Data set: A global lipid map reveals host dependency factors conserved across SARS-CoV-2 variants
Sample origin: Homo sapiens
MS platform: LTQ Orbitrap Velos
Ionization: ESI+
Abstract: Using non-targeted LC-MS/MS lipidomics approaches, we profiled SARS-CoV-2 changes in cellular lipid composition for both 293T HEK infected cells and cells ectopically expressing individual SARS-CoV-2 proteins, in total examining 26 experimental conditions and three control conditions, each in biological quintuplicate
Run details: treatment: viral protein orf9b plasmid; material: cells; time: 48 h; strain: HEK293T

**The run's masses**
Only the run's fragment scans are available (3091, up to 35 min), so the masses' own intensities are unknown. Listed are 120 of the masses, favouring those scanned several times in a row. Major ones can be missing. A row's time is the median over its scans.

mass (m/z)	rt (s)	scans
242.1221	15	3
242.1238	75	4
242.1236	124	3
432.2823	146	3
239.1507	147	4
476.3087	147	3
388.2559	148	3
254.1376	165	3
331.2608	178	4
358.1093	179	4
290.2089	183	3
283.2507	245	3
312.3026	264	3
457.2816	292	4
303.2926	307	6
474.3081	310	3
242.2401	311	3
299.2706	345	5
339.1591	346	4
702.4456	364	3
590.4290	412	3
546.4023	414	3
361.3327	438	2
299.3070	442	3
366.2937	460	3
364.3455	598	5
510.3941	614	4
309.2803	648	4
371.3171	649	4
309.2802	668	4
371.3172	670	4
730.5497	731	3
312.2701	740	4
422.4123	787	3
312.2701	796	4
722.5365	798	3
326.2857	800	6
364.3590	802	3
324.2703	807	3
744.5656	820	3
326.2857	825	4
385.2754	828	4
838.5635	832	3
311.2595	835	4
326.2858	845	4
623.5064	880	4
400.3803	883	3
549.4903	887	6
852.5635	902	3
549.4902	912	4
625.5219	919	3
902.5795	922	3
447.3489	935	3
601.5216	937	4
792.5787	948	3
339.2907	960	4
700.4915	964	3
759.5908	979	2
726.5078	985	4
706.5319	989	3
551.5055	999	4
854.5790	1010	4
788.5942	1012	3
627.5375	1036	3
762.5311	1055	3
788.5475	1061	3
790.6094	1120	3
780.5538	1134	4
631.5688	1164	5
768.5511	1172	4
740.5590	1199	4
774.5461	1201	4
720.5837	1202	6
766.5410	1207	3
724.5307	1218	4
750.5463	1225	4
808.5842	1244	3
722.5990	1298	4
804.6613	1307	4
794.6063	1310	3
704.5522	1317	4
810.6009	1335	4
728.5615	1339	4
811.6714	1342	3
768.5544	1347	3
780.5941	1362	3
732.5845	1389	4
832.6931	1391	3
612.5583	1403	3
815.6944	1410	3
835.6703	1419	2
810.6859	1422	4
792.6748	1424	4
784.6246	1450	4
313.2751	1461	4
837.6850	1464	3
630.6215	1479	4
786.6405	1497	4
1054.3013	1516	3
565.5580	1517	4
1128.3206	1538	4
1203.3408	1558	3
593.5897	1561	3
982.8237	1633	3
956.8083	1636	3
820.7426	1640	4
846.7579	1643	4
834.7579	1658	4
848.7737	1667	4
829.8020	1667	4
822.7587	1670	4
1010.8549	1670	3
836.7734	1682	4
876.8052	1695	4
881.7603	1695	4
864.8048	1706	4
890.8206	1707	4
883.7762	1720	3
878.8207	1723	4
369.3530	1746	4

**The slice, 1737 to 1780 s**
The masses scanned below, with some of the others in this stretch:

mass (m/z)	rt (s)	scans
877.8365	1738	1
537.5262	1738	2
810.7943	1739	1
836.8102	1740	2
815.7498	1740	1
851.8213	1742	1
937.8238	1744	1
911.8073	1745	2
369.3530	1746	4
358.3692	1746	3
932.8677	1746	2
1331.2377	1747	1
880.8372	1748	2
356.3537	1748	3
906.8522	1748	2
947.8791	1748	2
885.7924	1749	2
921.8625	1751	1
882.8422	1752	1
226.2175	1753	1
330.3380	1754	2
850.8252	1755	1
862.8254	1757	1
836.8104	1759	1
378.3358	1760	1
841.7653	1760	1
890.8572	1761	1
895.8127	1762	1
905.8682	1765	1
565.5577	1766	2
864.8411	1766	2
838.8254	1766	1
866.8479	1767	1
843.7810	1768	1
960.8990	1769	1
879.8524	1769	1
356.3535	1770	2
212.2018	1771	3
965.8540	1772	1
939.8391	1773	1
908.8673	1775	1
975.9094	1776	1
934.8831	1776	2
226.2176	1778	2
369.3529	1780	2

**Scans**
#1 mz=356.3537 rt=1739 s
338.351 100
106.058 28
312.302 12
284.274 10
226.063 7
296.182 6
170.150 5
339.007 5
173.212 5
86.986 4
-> The ion is C22H46NO2+. Much of the strong signal is not assigned to this ion.

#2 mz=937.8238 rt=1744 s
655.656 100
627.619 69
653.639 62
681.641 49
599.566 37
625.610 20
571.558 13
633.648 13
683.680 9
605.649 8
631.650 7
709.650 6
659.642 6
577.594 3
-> Best ion formula, uncertain: C61H109O6+. A better scan would help confirm this.

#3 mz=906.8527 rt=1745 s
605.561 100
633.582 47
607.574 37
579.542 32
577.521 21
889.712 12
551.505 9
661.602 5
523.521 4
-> Lipid: TG 54:1 (C57H108O6, [M+NH4]+). Sum composition; the individual chains are not resolved.
Peak formulas, by exact mass: 551.505 = C35H67O4+ | 577.521 = C37H69O4+

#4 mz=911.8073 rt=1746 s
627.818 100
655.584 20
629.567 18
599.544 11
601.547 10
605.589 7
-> Elutes with scan 3, and the two masses fit one molecule, C57H108O6, as [M+NH4]+ there and [M+Na]+ here. So this ion is probably C57H108NaO6+.

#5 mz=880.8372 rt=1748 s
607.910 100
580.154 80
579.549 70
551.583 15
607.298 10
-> Best ion formula, uncertain: C55H110NO6+. Much of the strong signal is not assigned to this ion.

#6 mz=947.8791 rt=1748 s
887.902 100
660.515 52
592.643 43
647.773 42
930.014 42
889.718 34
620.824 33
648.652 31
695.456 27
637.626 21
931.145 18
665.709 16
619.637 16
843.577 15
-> Best ion formula, uncertain: C59H115N2O6+. This ion alone may not settle the call.

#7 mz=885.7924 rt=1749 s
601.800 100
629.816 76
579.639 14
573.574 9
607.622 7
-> The ion is C55H106NaO6+. A better scan would help confirm this. Much of the strong signal is not assigned to this ion.

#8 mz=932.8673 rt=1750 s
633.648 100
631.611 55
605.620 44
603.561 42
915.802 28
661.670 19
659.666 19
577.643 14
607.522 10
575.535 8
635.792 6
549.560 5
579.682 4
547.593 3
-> Best ion formula, uncertain: C59H114NO6+.

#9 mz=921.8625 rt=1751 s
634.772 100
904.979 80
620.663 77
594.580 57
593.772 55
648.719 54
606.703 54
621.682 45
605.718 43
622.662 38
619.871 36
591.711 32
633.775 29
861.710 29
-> Best ion formula, uncertain: C57H113N2O6+. This ion alone may not settle the call.

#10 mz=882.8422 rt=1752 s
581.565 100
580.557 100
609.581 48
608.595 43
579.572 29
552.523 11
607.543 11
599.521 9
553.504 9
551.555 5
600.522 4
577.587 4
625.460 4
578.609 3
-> Best ion formula, uncertain: C55H110NO6+. What was isolated is the M+2 isotope of that ion.

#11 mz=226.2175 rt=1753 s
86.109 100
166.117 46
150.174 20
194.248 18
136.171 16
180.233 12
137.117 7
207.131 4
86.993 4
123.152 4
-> Best ion formula, uncertain: C14H28NO+. Much of the strong signal is not assigned to this ion.

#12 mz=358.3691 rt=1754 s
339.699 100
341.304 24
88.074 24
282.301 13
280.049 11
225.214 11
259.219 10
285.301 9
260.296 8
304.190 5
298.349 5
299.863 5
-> Best ion formula, uncertain: C22H48NO2+. Much of the strong signal is not assigned to this ion.

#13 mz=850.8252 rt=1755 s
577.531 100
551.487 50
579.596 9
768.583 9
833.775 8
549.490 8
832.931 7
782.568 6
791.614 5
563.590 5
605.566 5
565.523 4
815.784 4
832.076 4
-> The ion is C54H108NO5+.

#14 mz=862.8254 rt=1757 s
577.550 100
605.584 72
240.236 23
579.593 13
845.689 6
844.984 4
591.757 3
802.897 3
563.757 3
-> Best ion formula, uncertain: C55H108NO5+. A better scan would help confirm this.

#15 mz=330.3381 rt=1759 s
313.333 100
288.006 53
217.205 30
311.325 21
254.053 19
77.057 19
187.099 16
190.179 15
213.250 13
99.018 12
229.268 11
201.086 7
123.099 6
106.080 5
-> Best ion formula, uncertain: C20H44NO2+.

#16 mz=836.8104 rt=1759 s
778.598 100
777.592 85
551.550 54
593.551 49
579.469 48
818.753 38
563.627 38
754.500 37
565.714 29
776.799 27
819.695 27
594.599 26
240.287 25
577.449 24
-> Best ion formula, uncertain: C53H106NO5+.

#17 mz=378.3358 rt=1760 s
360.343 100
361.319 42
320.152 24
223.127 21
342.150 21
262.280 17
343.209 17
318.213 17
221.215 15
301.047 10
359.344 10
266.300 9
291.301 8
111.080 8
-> The ion is C22H45NNaO2+. This ion alone may not settle the call. Much of the strong signal is not assigned to this ion.

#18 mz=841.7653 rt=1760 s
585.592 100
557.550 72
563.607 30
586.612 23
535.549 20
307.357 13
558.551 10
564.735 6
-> Best ion formula, uncertain: C53H102NaO5+. This ion alone may not settle the call.

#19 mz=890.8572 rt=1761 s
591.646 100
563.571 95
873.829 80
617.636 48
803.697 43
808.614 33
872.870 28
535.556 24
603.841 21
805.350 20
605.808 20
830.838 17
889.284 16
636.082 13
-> The ion is C57H112NO5+.

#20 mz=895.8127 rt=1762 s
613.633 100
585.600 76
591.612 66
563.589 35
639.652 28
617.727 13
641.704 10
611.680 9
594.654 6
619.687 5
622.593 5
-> Best ion formula, uncertain: C57H108NaO5+.
Peak formulas, by exact mass: 585.600 = C41H77O+ | 591.612 = C40H79O2+ | 613.633 = C43H81O+

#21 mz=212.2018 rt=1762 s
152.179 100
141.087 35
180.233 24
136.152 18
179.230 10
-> Best ion formula, uncertain: C13H26NO+. Much of the strong signal is not assigned to this ion.

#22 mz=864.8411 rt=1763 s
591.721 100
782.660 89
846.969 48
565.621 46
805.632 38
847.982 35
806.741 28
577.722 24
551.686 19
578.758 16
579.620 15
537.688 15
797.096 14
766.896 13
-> Best ion formula, uncertain: C55H110NO5+. A better scan would help confirm this.

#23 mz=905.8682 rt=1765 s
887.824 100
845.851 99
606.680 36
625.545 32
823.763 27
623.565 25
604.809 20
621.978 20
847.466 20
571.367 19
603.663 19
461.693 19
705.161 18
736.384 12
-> Best ion formula, uncertain: C57H113N2O5+. This ion alone may not settle the call.

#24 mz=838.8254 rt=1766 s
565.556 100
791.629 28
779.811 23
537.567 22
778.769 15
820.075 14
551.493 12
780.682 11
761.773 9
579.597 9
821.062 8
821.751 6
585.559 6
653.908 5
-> Best ion formula, uncertain: C53H108NO5+.
Peak formulas, by exact mass: 565.556 = C37H73O3+ | 778.769 = C50H100NO4+ (loss of C3H8O)

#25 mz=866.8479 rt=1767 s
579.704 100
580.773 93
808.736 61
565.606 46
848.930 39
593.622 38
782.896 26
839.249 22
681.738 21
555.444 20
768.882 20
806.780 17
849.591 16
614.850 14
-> Best ion formula, uncertain: C55H110NO5+. What was isolated is the M+2 isotope of that ion.

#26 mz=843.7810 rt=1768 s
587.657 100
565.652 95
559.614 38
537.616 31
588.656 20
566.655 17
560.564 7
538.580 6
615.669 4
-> Best ion formula, uncertain: C53H104NaO5+. This ion alone may not settle the call.

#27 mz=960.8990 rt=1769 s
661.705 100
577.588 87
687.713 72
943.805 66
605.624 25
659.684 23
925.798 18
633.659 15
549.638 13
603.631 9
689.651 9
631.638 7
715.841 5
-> The ion is C61H118NO6+. A better scan would help confirm this.

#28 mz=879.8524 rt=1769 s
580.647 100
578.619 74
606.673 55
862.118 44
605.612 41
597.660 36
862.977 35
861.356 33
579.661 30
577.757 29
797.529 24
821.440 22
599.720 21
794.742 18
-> Best ion formula, uncertain: C55H111N2O5+. This ion alone may not settle the call.

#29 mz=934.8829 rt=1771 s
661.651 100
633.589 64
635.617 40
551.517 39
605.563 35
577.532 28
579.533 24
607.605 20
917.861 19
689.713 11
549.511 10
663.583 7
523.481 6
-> The ion is C59H116NO6+. A better scan would help confirm this.

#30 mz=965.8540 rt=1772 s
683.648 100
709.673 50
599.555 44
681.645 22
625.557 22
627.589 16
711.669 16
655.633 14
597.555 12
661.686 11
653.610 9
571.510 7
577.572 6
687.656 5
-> Best ion formula, uncertain: C61H114NaO6+. A better scan would help confirm this.

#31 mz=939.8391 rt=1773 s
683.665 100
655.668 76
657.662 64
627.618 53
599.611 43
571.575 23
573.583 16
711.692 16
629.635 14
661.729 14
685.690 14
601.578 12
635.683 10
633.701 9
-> Best ion formula, uncertain: C59H112NaO6+. A better scan would help confirm this.

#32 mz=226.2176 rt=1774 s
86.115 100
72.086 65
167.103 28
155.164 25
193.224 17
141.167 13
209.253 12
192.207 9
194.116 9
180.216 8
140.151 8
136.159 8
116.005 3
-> Best ion formula, uncertain: C14H28NO+. A better scan would help confirm this. Much of the strong signal is not assigned to this ion.

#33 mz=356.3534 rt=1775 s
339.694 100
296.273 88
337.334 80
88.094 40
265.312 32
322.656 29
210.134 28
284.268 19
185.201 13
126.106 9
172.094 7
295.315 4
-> The ion is C22H46NO2+.

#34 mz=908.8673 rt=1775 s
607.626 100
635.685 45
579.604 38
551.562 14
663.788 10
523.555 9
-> The ion is C57H114NO6+. A better scan would help confirm this.

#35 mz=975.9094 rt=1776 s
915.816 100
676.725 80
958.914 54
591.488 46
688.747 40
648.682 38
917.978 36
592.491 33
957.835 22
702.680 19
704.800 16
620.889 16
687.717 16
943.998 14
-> Best ion formula, uncertain: C61H119N2O6+. This ion alone may not settle the call.

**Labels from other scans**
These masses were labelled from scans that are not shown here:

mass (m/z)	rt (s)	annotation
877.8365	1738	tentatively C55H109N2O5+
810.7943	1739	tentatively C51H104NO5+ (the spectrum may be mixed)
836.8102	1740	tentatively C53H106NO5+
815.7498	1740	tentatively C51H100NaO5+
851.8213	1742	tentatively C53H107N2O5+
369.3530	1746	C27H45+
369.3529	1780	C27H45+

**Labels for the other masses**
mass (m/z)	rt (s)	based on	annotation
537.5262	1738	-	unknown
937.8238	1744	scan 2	tentatively C61H109O6+
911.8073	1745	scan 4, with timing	probably [M+Na]+ of the molecule that gives 906.8522 (TG 54:1)
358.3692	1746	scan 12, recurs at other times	tentatively C22H48NO2+ (the spectrum may be mixed) (perhaps background, or a peak's tail)
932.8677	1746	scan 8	tentatively C59H114NO6+
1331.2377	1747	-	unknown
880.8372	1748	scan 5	tentatively C55H110NO6+ (the spectrum may be mixed)
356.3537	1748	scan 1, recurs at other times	probably C22H46NO2+ (the spectrum may be mixed) (perhaps background, or a peak's tail)
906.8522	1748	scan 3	TG 54:1, C57H108O6 [M+NH4]+
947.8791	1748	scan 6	tentatively C59H115N2O6+
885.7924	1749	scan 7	probably C55H106NaO6+ (the spectrum may be mixed)
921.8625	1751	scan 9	tentatively C57H113N2O6+
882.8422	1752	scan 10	perhaps an isotope peak of C55H110NO6+
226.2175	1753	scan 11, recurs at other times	tentatively C14H28NO+ (the spectrum may be mixed) (perhaps background, or a peak's tail)
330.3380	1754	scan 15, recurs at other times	tentatively C20H44NO2+ (perhaps background, or a peak's tail)
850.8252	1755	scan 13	probably C54H108NO5+
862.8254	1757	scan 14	tentatively C55H108NO5+
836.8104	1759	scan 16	tentatively C53H106NO5+
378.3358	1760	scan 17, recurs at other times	probably C22H45NNaO2+ (the spectrum may be mixed) (perhaps background, or a peak's tail)
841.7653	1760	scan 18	tentatively C53H102NaO5+
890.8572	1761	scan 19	probably C57H112NO5+
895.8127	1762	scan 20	tentatively C57H108NaO5+
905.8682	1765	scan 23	tentatively C57H113N2O5+
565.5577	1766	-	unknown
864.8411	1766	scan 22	tentatively C55H110NO5+
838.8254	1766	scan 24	tentatively C53H108NO5+
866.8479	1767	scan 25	perhaps an isotope peak of C55H110NO5+
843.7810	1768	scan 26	tentatively C53H104NaO5+
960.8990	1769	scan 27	probably C61H118NO6+
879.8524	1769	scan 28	tentatively C55H111N2O5+
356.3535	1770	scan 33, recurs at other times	probably C22H46NO2+ (perhaps background, or a peak's tail)
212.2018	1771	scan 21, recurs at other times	tentatively C13H26NO+ (the spectrum may be mixed) (perhaps background, or a peak's tail)
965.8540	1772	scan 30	tentatively C61H114NaO6+
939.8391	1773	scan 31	tentatively C59H112NaO6+
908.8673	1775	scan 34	probably C57H114NO6+
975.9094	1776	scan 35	tentatively C61H119N2O6+
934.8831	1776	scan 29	probably C59H116NO6+
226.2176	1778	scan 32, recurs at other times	tentatively C14H28NO+ (the spectrum may be mixed) (perhaps background, or a peak's tail)

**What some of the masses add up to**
- At 1748 s, 2 masses probably come from one molecule, TG 54:1 (C57H108O6): 906.8522 [M+NH4]+ and 911.8073 [M+Na]+.